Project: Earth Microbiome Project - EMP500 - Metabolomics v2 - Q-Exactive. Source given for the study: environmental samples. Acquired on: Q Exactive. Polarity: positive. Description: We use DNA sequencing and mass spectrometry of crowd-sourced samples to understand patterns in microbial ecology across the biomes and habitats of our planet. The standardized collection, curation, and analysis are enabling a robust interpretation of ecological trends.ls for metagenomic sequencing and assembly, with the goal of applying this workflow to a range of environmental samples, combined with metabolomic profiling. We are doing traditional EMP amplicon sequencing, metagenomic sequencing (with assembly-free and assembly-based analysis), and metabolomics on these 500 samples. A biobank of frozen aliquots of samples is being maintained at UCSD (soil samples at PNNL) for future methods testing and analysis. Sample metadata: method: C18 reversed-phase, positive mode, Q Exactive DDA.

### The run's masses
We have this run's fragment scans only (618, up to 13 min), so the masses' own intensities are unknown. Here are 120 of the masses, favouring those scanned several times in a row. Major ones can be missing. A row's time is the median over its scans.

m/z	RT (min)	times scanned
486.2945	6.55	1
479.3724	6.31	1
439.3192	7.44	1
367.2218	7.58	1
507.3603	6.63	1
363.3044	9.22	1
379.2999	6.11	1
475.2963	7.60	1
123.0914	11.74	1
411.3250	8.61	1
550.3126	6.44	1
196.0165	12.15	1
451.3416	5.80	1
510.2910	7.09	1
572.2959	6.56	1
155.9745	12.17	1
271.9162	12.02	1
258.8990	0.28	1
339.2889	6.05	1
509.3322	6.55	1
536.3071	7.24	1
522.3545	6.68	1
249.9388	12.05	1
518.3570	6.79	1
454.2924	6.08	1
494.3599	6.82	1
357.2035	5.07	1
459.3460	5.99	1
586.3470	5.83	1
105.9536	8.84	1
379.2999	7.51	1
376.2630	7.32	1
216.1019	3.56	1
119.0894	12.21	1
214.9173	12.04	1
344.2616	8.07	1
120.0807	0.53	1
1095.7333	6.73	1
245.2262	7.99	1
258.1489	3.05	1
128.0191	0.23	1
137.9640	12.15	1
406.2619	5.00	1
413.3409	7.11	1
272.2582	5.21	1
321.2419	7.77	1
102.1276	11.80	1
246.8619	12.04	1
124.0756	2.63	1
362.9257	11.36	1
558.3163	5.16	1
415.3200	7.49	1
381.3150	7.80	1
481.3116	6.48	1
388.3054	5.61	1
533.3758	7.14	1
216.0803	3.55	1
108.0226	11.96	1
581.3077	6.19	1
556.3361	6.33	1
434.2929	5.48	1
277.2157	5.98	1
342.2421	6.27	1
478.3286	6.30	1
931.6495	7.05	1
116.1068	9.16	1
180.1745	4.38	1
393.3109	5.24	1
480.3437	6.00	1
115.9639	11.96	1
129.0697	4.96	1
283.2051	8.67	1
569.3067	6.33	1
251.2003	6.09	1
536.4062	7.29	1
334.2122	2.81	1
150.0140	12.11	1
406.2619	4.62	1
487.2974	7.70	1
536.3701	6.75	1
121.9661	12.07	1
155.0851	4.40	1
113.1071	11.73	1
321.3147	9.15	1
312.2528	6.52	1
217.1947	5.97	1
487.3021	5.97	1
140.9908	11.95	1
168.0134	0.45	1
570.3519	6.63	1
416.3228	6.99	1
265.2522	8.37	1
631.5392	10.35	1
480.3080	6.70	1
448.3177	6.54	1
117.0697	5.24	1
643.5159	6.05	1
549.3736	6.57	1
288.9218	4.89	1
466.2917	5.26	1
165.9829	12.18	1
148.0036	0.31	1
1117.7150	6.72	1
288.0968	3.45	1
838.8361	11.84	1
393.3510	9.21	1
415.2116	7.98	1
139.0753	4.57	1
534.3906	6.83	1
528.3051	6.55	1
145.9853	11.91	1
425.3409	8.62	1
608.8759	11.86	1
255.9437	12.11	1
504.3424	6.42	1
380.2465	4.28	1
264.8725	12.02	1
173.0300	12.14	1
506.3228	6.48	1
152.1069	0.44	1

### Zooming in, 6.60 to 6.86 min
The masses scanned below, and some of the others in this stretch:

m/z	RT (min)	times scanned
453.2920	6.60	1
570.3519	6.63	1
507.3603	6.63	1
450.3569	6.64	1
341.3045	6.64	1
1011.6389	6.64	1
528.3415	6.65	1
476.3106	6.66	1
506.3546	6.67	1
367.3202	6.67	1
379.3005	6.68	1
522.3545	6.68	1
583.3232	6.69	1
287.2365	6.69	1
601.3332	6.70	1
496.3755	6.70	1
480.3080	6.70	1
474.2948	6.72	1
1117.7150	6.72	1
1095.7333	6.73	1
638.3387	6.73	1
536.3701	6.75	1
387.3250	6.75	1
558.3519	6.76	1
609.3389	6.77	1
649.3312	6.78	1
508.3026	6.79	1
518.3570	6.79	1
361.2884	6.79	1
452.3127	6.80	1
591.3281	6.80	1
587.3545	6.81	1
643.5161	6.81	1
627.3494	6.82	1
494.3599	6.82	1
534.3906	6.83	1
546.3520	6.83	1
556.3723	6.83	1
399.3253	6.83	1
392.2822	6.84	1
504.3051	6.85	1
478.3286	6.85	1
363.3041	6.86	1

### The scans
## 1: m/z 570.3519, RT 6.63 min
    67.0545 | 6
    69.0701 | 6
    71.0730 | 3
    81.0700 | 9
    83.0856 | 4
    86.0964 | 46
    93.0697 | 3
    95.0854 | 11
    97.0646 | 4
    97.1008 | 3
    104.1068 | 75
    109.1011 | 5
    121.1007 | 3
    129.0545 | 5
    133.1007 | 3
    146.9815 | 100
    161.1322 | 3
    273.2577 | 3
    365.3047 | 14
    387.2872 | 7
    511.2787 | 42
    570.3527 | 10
Likely formula C28H54NO7P ([M+Na]+, ion C28H54NNaO7P+).
Peaks: m/z 67.0545 C5H7+; m/z 69.0701 C5H9+; m/z 81.0700 C6H9+; m/z 86.0964 C5H12N+; m/z 95.0854 C7H11+; m/z 104.1068 C5H14NO+; m/z 109.1011 C8H13+; m/z 129.0545 C6H9O3+; m/z 146.9815 C2H5NaO4P+; m/z 365.3047 C23H41O3+; m/z 387.2872 C23H40NaO3+ (C5H14NO4P lost); m/z 511.2787 C25H45NaO7P+ (C3H9N lost); m/z 570.3527 C28H54NNaO7P+ (precursor)

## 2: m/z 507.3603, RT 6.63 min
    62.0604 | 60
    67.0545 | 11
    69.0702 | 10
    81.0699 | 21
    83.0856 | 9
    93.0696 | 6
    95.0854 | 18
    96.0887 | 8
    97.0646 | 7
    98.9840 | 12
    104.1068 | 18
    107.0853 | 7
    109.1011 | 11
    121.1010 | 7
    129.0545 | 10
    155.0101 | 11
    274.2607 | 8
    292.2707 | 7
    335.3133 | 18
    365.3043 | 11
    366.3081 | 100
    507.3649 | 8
Small ions: 129.0545 C6H9O3+, 121.1010 C9H13+, 109.1011 C8H13+, 107.0853 C8H11+, 104.1068 C5H14NO+, 97.0646 C6H9O+, 95.0854 C7H11+, 93.0696 C7H9+, 83.0856 C6H11+, 81.0699 C6H9+, 69.0702 C5H9+, 67.0545 C5H7+, 62.0604 C2H8NO+. Often a marker: 104.1068 (choline); isomers are possible.

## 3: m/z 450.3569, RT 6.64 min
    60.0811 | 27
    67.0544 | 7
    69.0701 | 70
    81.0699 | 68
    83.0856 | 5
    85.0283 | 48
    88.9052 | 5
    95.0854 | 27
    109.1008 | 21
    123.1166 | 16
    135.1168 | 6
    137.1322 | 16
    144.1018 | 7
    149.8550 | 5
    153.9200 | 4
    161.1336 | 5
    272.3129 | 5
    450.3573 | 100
Composition C27H48NO4+; not identified further.
Peaks: m/z 60.0811 C3H10N+; m/z 67.0544 C5H7+; m/z 69.0701 C5H9+; m/z 81.0699 C6H9+; m/z 83.0856 C6H11+; m/z 85.0283 C4H5O2+; m/z 95.0854 C7H11+; m/z 109.1008 C8H13+; m/z 123.1166 C9H15+; m/z 135.1168 C10H15+; m/z 137.1322 C10H17+; m/z 144.1018 C7H14NO2+; m/z 450.3573 C27H48NO4+ (precursor)

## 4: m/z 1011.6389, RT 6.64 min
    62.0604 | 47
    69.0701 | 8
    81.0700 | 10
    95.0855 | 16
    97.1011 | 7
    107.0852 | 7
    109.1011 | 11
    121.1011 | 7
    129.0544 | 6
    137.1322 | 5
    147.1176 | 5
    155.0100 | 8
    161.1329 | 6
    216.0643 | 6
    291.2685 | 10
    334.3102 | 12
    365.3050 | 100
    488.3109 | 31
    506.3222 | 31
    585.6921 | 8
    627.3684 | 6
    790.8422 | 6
Composition C50H97N2O14P2+; not identified further. Another ion of the same compound would help confirm this.
Peaks: m/z 62.0604 C2H8NO+; m/z 69.0701 C5H9+; m/z 81.0700 C6H9+; m/z 95.0855 C7H11+; m/z 97.1011 C7H13+; m/z 107.0852 C8H11+; m/z 109.1011 C8H13+; m/z 121.1011 C9H13+; m/z 129.0544 C6H9O3+; m/z 137.1322 C10H17+; m/z 147.1176 C11H15+; m/z 155.0100 C3H8O5P+; m/z 161.1329 C12H17+; m/z 216.0643 C12H10NO3+; m/z 291.2685 C20H35O+; m/z 334.3102 C22H40NO+; m/z 365.3050 C23H41O3+

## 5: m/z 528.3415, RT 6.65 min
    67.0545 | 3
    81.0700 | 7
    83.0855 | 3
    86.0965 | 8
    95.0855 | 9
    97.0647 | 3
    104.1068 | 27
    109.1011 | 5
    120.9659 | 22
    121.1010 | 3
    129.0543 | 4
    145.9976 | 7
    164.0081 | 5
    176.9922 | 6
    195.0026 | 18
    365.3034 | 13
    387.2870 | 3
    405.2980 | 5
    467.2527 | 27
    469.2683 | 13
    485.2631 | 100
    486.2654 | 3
Composition C26H52NNaO6P+; not identified further. Some main peaks are unassigned, so the spectrum may be mixed.

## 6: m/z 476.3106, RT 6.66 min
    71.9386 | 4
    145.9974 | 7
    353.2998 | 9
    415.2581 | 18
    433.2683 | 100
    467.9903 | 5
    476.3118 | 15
A weak lead: LPE O-17:0, C22H48NO6P, [M+Na]+.
Peaks: m/z 145.9974 C2H6NNaO3P+; m/z 415.2581 C20H41NaO5P+ (C2H7NO lost); m/z 433.2683 C20H43NaO6P+ (C2H5N lost); m/z 476.3118 C22H48NNaO6P+ (precursor)

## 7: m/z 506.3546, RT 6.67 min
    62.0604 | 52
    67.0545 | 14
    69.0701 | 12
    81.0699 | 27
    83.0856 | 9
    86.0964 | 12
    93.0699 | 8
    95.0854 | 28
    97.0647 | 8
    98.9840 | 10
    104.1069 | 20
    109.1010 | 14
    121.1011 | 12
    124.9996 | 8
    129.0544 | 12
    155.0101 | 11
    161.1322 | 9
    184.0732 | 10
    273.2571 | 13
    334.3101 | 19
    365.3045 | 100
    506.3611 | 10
Small ions: 161.1322 C12H17+, 129.0544 C6H9O3+, 121.1011 C9H13+, 109.1010 C8H13+, 104.1069 C5H14NO+, 97.0647 C6H9O+, 95.0854 C7H11+, 93.0699 C7H9+, 86.0964 C5H12N+, 83.0856 C6H11+, 81.0699 C6H9+, 69.0701 C5H9+, 67.0545 C5H7+, 62.0604 C2H8NO+. Often a marker: 104.1069 (choline); isomers are possible.

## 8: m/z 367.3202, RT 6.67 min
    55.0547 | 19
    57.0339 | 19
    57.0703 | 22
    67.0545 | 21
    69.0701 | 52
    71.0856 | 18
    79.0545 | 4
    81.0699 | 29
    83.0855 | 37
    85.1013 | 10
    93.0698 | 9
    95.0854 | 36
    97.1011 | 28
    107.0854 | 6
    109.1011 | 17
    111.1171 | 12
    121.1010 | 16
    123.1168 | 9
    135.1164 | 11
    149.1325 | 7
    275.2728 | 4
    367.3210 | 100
Lipid MG 20:1 (C23H44O4, [M+H-H2O]+); chains and positions are not fixed.
Peaks: m/z 55.0547 C4H7+; m/z 57.0339 C3H5O+; m/z 57.0703 C4H9+; m/z 67.0545 C5H7+; m/z 69.0701 C5H9+; m/z 71.0856 C5H11+; m/z 79.0545 C6H7+; m/z 81.0699 C6H9+; m/z 83.0855 C6H11+; m/z 85.1013 C6H13+; m/z 93.0698 C7H9+; m/z 95.0854 C7H11+; m/z 97.1011 C7H13+; m/z 107.0854 C8H11+; m/z 109.1011 C8H13+; m/z 111.1171 C8H15+; m/z 121.1010 C9H13+; m/z 123.1168 C9H15+; m/z 135.1164 C10H15+; m/z 149.1325 C11H17+; m/z 275.2728 C20H35+ (C3H8O3 lost); m/z 367.3210 C23H43O3+ (precursor)

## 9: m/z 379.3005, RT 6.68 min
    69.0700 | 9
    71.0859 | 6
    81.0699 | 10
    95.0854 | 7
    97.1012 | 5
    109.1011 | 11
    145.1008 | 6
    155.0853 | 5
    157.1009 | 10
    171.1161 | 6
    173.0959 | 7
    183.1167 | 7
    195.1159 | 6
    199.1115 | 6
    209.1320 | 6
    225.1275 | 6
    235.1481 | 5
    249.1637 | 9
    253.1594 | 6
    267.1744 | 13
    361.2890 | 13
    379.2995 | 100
Ion formula probably C27H39O+.
Peaks: m/z 69.0700 C5H9+; m/z 71.0859 C5H11+; m/z 81.0699 C6H9+; m/z 95.0854 C7H11+; m/z 97.1012 C7H13+; m/z 109.1011 C8H13+; m/z 145.1008 C11H13+; m/z 155.0853 C12H11+; m/z 157.1009 C12H13+; m/z 171.1161 C13H15+; m/z 173.0959 C12H13O+; m/z 183.1167 C14H15+ (C13H24O lost); m/z 195.1159 C15H15+ (C12H24O lost); m/z 199.1115 C14H15O+ (C13H24 lost); m/z 209.1320 C16H17+ (C11H22O lost); m/z 225.1275 C16H17O+ (C11H22 lost); m/z 235.1481 C18H19+ (C9H20O lost); m/z 249.1637 C19H21+ (C8H18O lost); m/z 267.1744 C19H23O+ (C8H16 lost); m/z 361.2890 C27H37+ (H2O lost); m/z 379.2995 C27H39O+ (precursor)

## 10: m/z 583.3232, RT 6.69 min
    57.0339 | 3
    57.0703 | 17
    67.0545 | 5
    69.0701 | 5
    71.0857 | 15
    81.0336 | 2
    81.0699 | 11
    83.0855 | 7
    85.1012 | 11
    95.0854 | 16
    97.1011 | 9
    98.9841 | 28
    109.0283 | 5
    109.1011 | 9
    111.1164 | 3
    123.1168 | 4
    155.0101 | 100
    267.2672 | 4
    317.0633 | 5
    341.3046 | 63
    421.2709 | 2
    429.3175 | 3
Likely the lipid LPI 18:0 (C27H53O12P, [M+H-H2O]+).
Peaks: m/z 57.0703 C4H9+; m/z 67.0545 C5H7+; m/z 69.0701 C5H9+; m/z 71.0857 C5H11+; m/z 81.0699 C6H9+; m/z 83.0855 C6H11+; m/z 85.1012 C6H13+; m/z 95.0854 C7H11+; m/z 97.1011 C7H13+; m/z 98.9841 H4O4P+; m/z 109.0283 C6H5O2+; m/z 109.1011 C8H13+; m/z 155.0101 C3H8O5P+; m/z 267.2672 C18H35O+; m/z 317.0633 C9H18O10P+; m/z 341.3046 C21H41O3+

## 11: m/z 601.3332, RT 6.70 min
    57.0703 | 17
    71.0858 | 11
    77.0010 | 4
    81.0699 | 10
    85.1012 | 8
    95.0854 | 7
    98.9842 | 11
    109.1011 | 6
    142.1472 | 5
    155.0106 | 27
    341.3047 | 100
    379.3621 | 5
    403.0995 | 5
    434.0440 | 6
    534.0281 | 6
Elutes with scan 10, and the two masses fit one molecule, C27H53O12P, as [M+H-H2O]+ there and [M+H]+ here. Likely the lipid LPI 18:0 (C27H53O12P, [M+H]+).
Peaks: m/z 57.0703 C4H9+; m/z 71.0858 C5H11+; m/z 81.0699 C6H9+; m/z 85.1012 C6H13+; m/z 95.0854 C7H11+; m/z 98.9842 H4O4P+; m/z 109.1011 C8H13+; m/z 155.0106 C3H8O5P+; m/z 341.3047 C21H41O3+; m/z 403.0995 C13H24O12P+ (C14H30 lost)

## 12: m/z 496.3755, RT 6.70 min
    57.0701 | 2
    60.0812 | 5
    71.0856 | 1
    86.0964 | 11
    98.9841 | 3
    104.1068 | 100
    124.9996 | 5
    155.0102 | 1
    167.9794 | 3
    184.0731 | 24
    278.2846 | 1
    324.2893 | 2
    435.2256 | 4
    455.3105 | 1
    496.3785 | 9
Likely the lipid LPC O-17:0 (C25H54NO6P, [M+H]+).
Peaks: m/z 60.0812 C3H10N+; m/z 86.0964 C5H12N+; m/z 104.1068 C5H14NO+; m/z 124.9996 C2H6O4P+; m/z 184.0731 C5H15NO4P+; m/z 496.3785 C25H55NO6P+ (precursor)

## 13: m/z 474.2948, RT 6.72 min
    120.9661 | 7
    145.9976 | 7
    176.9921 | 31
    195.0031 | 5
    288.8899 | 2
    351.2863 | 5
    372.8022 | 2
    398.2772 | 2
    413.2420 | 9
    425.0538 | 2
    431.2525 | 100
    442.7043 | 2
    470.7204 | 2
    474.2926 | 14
A weak lead: LPE O-17:1, C22H46NO6P, [M+Na]+.
Peaks: m/z 145.9976 C2H6NNaO3P+; m/z 176.9921 C3H7NaO5P+; m/z 195.0031 C3H9NaO6P+; m/z 351.2863 C20H40NaO3+ (C2H6NO3P lost); m/z 413.2420 C20H39NaO5P+ (C2H7NO lost); m/z 431.2525 C20H41NaO6P+ (C2H5N lost); m/z 474.2926 C22H46NNaO6P+ (precursor)

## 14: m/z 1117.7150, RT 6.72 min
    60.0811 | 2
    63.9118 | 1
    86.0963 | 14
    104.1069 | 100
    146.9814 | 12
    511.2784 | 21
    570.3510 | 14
A weak lead: LPC 20:2, C28H54NO7P, [2M+Na]+. Another ion of the same compound would help confirm this.
Peaks: m/z 86.0963 C5H12N+; m/z 104.1069 C5H14NO+; m/z 146.9814 C2H5NaO4P+

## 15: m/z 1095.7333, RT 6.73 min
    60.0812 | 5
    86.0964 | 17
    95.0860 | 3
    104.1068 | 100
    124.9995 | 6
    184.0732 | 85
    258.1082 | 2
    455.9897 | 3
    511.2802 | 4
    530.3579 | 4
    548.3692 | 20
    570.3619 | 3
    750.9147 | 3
Comes out with scan 14, and the two masses fit one molecule, C28H54NO7P, as [2M+Na]+ there and [2M+H]+ here. Likely the lipid LPC 20:2 (C28H54NO7P, [2M+H]+). Another ion of the same compound would help confirm this.
Peaks: m/z 60.0812 C3H10N+; m/z 86.0964 C5H12N+; m/z 104.1068 C5H14NO+; m/z 124.9995 C2H6O4P+; m/z 184.0732 C5H15NO4P+

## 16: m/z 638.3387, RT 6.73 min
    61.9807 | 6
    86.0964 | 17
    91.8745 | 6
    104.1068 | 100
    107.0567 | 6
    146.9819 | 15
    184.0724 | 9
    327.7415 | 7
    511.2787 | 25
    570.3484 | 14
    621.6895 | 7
Small ions: 104.1068 C5H14NO+, 86.0964 C5H12N+. Often a marker: 104.1068 (choline); isomers are possible.

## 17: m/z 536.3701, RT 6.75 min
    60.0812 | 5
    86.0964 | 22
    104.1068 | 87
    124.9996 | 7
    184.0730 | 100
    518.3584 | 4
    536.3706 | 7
Level 3: LPC 19:1 | C27H54NO7P | [M+H]+.
Peaks: m/z 60.0812 C3H10N+; m/z 86.0964 C5H12N+; m/z 104.1068 C5H14NO+; m/z 124.9996 C2H6O4P+; m/z 184.0730 C5H15NO4P+; m/z 518.3584 C27H53NO6P+ (H2O lost); m/z 536.3706 C27H55NO7P+ (precursor)

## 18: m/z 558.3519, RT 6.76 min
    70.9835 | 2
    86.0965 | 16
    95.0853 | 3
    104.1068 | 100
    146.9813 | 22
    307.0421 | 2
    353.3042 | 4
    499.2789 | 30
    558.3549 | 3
Comes out with scan 17, and the two masses fit one molecule, C27H54NO7P, as [M+H]+ there and [M+Na]+ here. A weak lead: LPC 19:1, C27H54NO7P, [M+Na]+.
Peaks: m/z 86.0965 C5H12N+; m/z 104.1068 C5H14NO+; m/z 146.9813 C2H5NaO4P+; m/z 353.3042 C22H41O3+; m/z 499.2789 C24H45NaO7P+ (C3H9N lost); m/z 558.3549 C27H54NNaO7P+ (precursor)

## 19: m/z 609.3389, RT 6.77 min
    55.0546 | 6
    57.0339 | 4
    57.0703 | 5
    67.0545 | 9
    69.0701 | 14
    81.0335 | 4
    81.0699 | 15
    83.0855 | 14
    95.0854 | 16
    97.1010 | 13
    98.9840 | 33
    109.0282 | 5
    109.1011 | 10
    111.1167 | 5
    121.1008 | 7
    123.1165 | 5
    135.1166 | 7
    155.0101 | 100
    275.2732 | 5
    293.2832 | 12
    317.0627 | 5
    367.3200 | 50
Likely the lipid LPI 20:1 (C29H55O12P, [M+H-H2O]+).
Peaks: m/z 55.0546 C4H7+; m/z 57.0703 C4H9+; m/z 67.0545 C5H7+; m/z 69.0701 C5H9+; m/z 81.0699 C6H9+; m/z 83.0855 C6H11+; m/z 95.0854 C7H11+; m/z 97.1010 C7H13+; m/z 98.9840 H4O4P+; m/z 109.0282 C6H5O2+; m/z 109.1011 C8H13+; m/z 111.1167 C8H15+; m/z 121.1008 C9H13+; m/z 123.1165 C9H15+; m/z 135.1166 C10H15+; m/z 155.0101 C3H8O5P+; m/z 275.2732 C20H35+; m/z 293.2832 C20H37O+; m/z 317.0627 C9H18O10P+; m/z 367.3200 C23H43O3+

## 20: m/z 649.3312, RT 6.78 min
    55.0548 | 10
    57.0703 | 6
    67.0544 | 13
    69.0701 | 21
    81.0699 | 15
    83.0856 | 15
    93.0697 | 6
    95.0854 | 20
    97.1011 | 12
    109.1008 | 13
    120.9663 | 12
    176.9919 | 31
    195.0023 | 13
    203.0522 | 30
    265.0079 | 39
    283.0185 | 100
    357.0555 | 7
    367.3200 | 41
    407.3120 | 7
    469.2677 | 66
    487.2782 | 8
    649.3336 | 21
A weak lead: LPI 20:1, C29H55O12P, [M+Na]+.
Peaks: m/z 55.0548 C4H7+; m/z 57.0703 C4H9+; m/z 67.0544 C5H7+; m/z 69.0701 C5H9+; m/z 81.0699 C6H9+; m/z 83.0856 C6H11+; m/z 93.0697 C7H9+; m/z 95.0854 C7H11+; m/z 97.1011 C7H13+; m/z 109.1008 C8H13+; m/z 176.9919 C3H7NaO5P+; m/z 195.0023 C3H9NaO6P+; m/z 203.0522 C6H12NaO6+; m/z 265.0079 C6H11NaO8P+; m/z 283.0185 C6H13NaO9P+; m/z 357.0555 C9H19NaO11P+; m/z 367.3200 C23H43O3+; m/z 407.3120 C23H44NaO4+; m/z 469.2677 C23H43NaO6P+ (C6H12O6 lost); m/z 487.2782 C23H45NaO7P+ (C6H10O5 lost); m/z 649.3336 C29H55NaO12P+ (precursor)

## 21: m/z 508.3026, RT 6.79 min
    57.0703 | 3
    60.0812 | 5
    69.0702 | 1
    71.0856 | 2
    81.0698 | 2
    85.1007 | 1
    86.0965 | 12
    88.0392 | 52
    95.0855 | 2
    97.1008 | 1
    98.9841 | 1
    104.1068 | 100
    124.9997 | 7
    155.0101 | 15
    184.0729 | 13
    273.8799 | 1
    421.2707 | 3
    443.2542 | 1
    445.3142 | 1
Ion formula probably C24H47NO8P+. A better scan would help confirm this.
Peaks: m/z 60.0812 C3H10N+; m/z 86.0965 C5H12N+; m/z 88.0392 C3H6NO2+; m/z 104.1068 C5H14NO+; m/z 124.9997 C2H6O4P+; m/z 155.0101 C3H8O5P+; m/z 184.0729 C5H15NO4P+

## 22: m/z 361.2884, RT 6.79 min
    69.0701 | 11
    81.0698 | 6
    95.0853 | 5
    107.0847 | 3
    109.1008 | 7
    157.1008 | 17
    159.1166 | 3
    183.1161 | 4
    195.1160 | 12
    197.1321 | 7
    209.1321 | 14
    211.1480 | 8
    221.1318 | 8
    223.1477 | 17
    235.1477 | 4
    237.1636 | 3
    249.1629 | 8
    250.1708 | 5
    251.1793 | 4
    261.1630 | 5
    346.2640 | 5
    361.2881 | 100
Composition C27H37+; not identified further.
Peaks: m/z 69.0701 C5H9+; m/z 81.0698 C6H9+; m/z 95.0853 C7H11+; m/z 107.0847 C8H11+; m/z 109.1008 C8H13+; m/z 157.1008 C12H13+; m/z 159.1166 C12H15+; m/z 183.1161 C14H15+ (C13H22 lost); m/z 195.1160 C15H15+ (C12H22 lost); m/z 197.1321 C15H17+ (C12H20 lost); m/z 209.1321 C16H17+ (C11H20 lost); m/z 211.1480 C16H19+ (C11H18 lost); m/z 221.1318 C17H17+ (C10H20 lost); m/z 223.1477 C17H19+ (C10H18 lost); m/z 235.1477 C18H19+ (C9H18 lost); m/z 237.1636 C18H21+ (C9H16 lost); m/z 249.1629 C19H21+ (C8H16 lost); m/z 250.1708 C19H22+•; m/z 251.1793 C19H23+ (C8H14 lost); m/z 261.1630 C20H21+ (C7H16 lost); m/z 346.2640 C26H34+•; m/z 361.2881 C27H37+ (precursor)

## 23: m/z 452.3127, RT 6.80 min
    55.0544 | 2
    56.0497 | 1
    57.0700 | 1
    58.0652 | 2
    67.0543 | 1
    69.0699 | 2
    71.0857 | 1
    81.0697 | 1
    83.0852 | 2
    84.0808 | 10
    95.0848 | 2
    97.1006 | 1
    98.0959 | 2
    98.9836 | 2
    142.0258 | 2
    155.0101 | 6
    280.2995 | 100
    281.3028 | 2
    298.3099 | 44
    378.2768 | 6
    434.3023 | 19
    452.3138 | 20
Comes out with scan 13, and together they fit one molecule, C22H46NO6P, as [M+Na]+ there and [M+H]+ here. Lipid LPE O-17:1 (C22H46NO6P, [M+H]+); chains and positions are not fixed.
Peaks: m/z 84.0808 C5H10N+; m/z 155.0101 C3H8O5P+; m/z 280.2995 C19H38N+ (C3H9O6P lost); m/z 298.3099 C19H40NO+ (C3H7O5P lost); m/z 378.2768 C19H41NO4P+ (C3H6O2 lost); m/z 434.3023 C22H45NO5P+ (H2O lost); m/z 452.3138 C22H47NO6P+ (precursor)

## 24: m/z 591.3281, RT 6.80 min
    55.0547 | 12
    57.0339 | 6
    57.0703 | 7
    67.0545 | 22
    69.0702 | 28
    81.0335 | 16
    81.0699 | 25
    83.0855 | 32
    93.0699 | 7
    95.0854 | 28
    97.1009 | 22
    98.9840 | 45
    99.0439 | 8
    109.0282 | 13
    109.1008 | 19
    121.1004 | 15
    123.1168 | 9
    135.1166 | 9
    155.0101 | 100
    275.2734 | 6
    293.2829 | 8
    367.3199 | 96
Elutes with scan 19, and the two masses fit one molecule, C29H55O12P, as [M+H-H2O]+ there and [M+H-2H2O]+ here. That would make the ion C29H52O10P+.
Peaks: m/z 55.0547 C4H7+; m/z 57.0339 C3H5O+; m/z 57.0703 C4H9+; m/z 67.0545 C5H7+; m/z 69.0702 C5H9+; m/z 81.0335 C5H5O+; m/z 81.0699 C6H9+; m/z 83.0855 C6H11+; m/z 93.0699 C7H9+; m/z 95.0854 C7H11+; m/z 97.1009 C7H13+; m/z 98.9840 H4O4P+; m/z 99.0439 C5H7O2+; m/z 109.0282 C6H5O2+; m/z 109.1008 C8H13+; m/z 121.1004 C9H13+; m/z 123.1168 C9H15+; m/z 135.1166 C10H15+; m/z 155.0101 C3H8O5P+; m/z 275.2734 C20H35+; m/z 293.2829 C20H37O+; m/z 367.3199 C23H43O3+

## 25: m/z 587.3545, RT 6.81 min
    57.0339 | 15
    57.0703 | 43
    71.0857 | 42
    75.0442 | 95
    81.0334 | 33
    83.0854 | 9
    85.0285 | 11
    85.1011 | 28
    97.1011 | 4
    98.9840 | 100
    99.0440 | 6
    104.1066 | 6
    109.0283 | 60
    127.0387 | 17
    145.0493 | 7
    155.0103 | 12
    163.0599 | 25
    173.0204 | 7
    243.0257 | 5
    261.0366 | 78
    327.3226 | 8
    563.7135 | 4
Likely formula C27H55O11P ([M+H]+, ion C27H56O11P+). Class: Glycerophospholipids.
Peaks: m/z 57.0339 C3H5O+; m/z 57.0703 C4H9+; m/z 71.0857 C5H11+; m/z 75.0442 C3H7O2+; m/z 81.0334 C5H5O+; m/z 83.0854 C6H11+; m/z 85.0285 C4H5O2+; m/z 85.1011 C6H13+; m/z 97.1011 C7H13+; m/z 98.9840 H4O4P+; m/z 99.0440 C5H7O2+; m/z 109.0283 C6H5O2+; m/z 127.0387 C6H7O3+; m/z 145.0493 C6H9O4+; m/z 155.0103 C3H8O5P+; m/z 163.0599 C6H11O5+; m/z 173.0204 C3H10O6P+; m/z 243.0257 C6H12O8P+; m/z 261.0366 C6H14O9P+

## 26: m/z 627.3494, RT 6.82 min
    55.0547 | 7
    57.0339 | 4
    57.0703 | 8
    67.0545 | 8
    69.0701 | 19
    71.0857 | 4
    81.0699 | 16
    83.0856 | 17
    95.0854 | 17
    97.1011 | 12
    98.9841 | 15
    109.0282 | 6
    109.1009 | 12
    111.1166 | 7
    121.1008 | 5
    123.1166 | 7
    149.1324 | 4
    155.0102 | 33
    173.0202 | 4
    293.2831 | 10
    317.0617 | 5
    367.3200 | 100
Comes out with scan 19, and the two masses fit one molecule, C29H55O12P, as [M+H-H2O]+ there and [M+H]+ here. Likely the lipid LPI 20:1 (C29H55O12P, [M+H]+).
Peaks: m/z 55.0547 C4H7+; m/z 57.0339 C3H5O+; m/z 57.0703 C4H9+; m/z 67.0545 C5H7+; m/z 69.0701 C5H9+; m/z 71.0857 C5H11+; m/z 81.0699 C6H9+; m/z 83.0856 C6H11+; m/z 95.0854 C7H11+; m/z 97.1011 C7H13+; m/z 98.9841 H4O4P+; m/z 109.0282 C6H5O2+; m/z 109.1009 C8H13+; m/z 111.1166 C8H15+; m/z 121.1008 C9H13+; m/z 123.1166 C9H15+; m/z 149.1324 C11H17+; m/z 155.0102 C3H8O5P+; m/z 173.0202 C3H10O6P+; m/z 293.2831 C20H37O+; m/z 367.3200 C23H43O3+

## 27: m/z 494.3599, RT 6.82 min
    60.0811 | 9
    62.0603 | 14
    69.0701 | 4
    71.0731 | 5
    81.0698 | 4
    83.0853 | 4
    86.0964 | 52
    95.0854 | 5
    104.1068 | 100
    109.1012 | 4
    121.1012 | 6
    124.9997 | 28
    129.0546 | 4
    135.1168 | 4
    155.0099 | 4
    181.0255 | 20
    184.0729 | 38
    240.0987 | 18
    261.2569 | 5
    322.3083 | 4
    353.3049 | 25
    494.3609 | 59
Lipid LPC O-17:1 (C25H52NO6P, [M+H]+); chains and positions are not fixed.
Peaks: m/z 60.0811 C3H10N+; m/z 62.0603 C2H8NO+; m/z 69.0701 C5H9+; m/z 86.0964 C5H12N+; m/z 95.0854 C7H11+; m/z 104.1068 C5H14NO+; m/z 121.1012 C9H13+; m/z 124.9997 C2H6O4P+; m/z 129.0546 C6H9O3+; m/z 181.0255 C5H10O5P+; m/z 184.0729 C5H15NO4P+; m/z 240.0987 C8H19NO5P+; m/z 261.2569 C19H33+; m/z 353.3049 C22H41O3+; m/z 494.3609 C25H53NO6P+ (precursor)

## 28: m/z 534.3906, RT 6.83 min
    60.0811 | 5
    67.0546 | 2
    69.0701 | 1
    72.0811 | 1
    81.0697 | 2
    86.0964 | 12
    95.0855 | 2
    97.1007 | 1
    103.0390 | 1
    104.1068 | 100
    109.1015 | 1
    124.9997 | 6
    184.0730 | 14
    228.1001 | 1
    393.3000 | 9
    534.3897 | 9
Likely the lipid LPC O-20:2 (C28H56NO6P, [M+H]+).
Peaks: m/z 60.0811 C3H10N+; m/z 86.0964 C5H12N+; m/z 104.1068 C5H14NO+; m/z 124.9997 C2H6O4P+; m/z 184.0730 C5H15NO4P+; m/z 534.3897 C28H57NO6P+ (precursor)

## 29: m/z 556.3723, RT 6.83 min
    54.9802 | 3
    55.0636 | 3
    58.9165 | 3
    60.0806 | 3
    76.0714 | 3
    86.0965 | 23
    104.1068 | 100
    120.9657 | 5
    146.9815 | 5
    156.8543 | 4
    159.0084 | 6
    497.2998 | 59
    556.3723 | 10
Elutes with scan 28, and together they fit one molecule, C28H56NO6P, as [M+H]+ there and [M+Na]+ here. Likely the lipid LPC O-20:2 (C28H56NO6P, [M+Na]+).
Peaks: m/z 86.0965 C5H12N+; m/z 104.1068 C5H14NO+; m/z 146.9815 C2H5NaO4P+; m/z 497.2998 C25H47NaO6P+ (C3H9N lost); m/z 556.3723 C28H56NNaO6P+ (precursor)

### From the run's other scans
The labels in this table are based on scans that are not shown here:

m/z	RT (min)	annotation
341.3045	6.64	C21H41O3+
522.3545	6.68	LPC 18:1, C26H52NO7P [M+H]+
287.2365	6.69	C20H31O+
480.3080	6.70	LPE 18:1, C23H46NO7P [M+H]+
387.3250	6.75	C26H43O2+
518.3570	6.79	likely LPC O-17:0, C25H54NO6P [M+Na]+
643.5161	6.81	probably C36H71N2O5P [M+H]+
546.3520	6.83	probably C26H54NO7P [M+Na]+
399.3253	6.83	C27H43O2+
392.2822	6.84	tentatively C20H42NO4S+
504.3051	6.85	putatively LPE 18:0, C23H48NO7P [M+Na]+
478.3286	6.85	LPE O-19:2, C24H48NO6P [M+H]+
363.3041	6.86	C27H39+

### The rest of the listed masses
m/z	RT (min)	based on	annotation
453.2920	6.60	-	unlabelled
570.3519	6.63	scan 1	probably C28H54NO7P [M+Na]+
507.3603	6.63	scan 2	unlabelled
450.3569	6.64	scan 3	C27H48NO4+
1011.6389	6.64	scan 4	probably C50H97N2O14P2+
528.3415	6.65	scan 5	probably C26H52NNaO6P+ (the spectrum may be mixed)
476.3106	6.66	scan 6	tentatively LPE O-17:0, C22H48NO6P [M+Na]+
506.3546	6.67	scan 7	unlabelled
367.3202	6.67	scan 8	MG 20:1, C23H44O4 [M+H-H2O]+
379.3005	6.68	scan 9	tentatively C27H39O+
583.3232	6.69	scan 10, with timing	probably [M+H-H2O]+ of the molecule that gives 601.3332 (likely LPI 18:0)
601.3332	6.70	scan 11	likely LPI 18:0, C27H53O12P [M+H]+
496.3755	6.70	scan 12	likely LPC O-17:0, C25H54NO6P [M+H]+
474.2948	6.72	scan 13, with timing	probably [M+Na]+ of the molecule that gives 452.3127 (LPE O-17:1)
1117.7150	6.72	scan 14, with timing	probably [2M+Na]+ of the molecule that gives 1095.7333 (likely LPC 20:2)
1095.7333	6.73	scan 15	likely LPC 20:2, C28H54NO7P [2M+H]+
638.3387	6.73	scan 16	unlabelled
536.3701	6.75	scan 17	LPC 19:1, C27H54NO7P [M+H]+
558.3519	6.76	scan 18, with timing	probably [M+Na]+ of the molecule that gives 536.3701 (LPC 19:1)
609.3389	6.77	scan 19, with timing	probably [M+H-H2O]+ of the molecule that gives 627.3494 (likely LPI 20:1)
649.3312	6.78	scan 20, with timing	probably [M+Na]+ of the molecule that gives 627.3494 (likely LPI 20:1)
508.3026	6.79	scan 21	tentatively C24H47NO8P+
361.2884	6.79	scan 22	C27H37+
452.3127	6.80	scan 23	LPE O-17:1, C22H46NO6P [M+H]+
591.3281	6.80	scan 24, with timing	probably [M+H-2H2O]+ of the molecule that gives 627.3494 (likely LPI 20:1)
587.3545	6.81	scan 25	probably C27H55O11P [M+H]+
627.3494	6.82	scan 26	likely LPI 20:1, C29H55O12P [M+H]+
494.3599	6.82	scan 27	LPC O-17:1, C25H52NO6P [M+H]+
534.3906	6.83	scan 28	likely LPC O-20:2, C28H56NO6P [M+H]+
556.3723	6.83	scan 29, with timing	probably [M+Na]+ of the molecule that gives 534.3906 (likely LPC O-20:2)

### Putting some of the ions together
- At 6.70 min, 2 masses probably come from one molecule, likely LPI 18:0 (C27H53O12P): 601.3332 [M+H]+ and 583.3232 [M+H-H2O]+.
- At 6.73 min, 2 masses probably come from one molecule, likely LPC 20:2 (C28H54NO7P): 1095.7333 [2M+H]+ and 1117.7150 [2M+Na]+.
- At 6.75 min, 2 masses probably come from one molecule, LPC 19:1 (C27H54NO7P): 536.3701 [M+H]+ and 558.3519 [M+Na]+.
- At 6.80 min, 2 masses probably come from one molecule, LPE O-17:1 (C22H46NO6P): 452.3127 [M+H]+ and 474.2948 [M+Na]+.
- At 6.82 min, 4 masses probably come from one molecule, likely LPI 20:1 (C29H55O12P): 627.3494 [M+H]+, 649.3312 [M+Na]+, 609.3389 [M+H-H2O]+ and 591.3281 [M+H-2H2O]+.
- At 6.83 min, 2 masses probably come from one molecule, likely LPC O-20:2 (C28H56NO6P): 534.3906 [M+H]+ and 556.3723 [M+Na]+.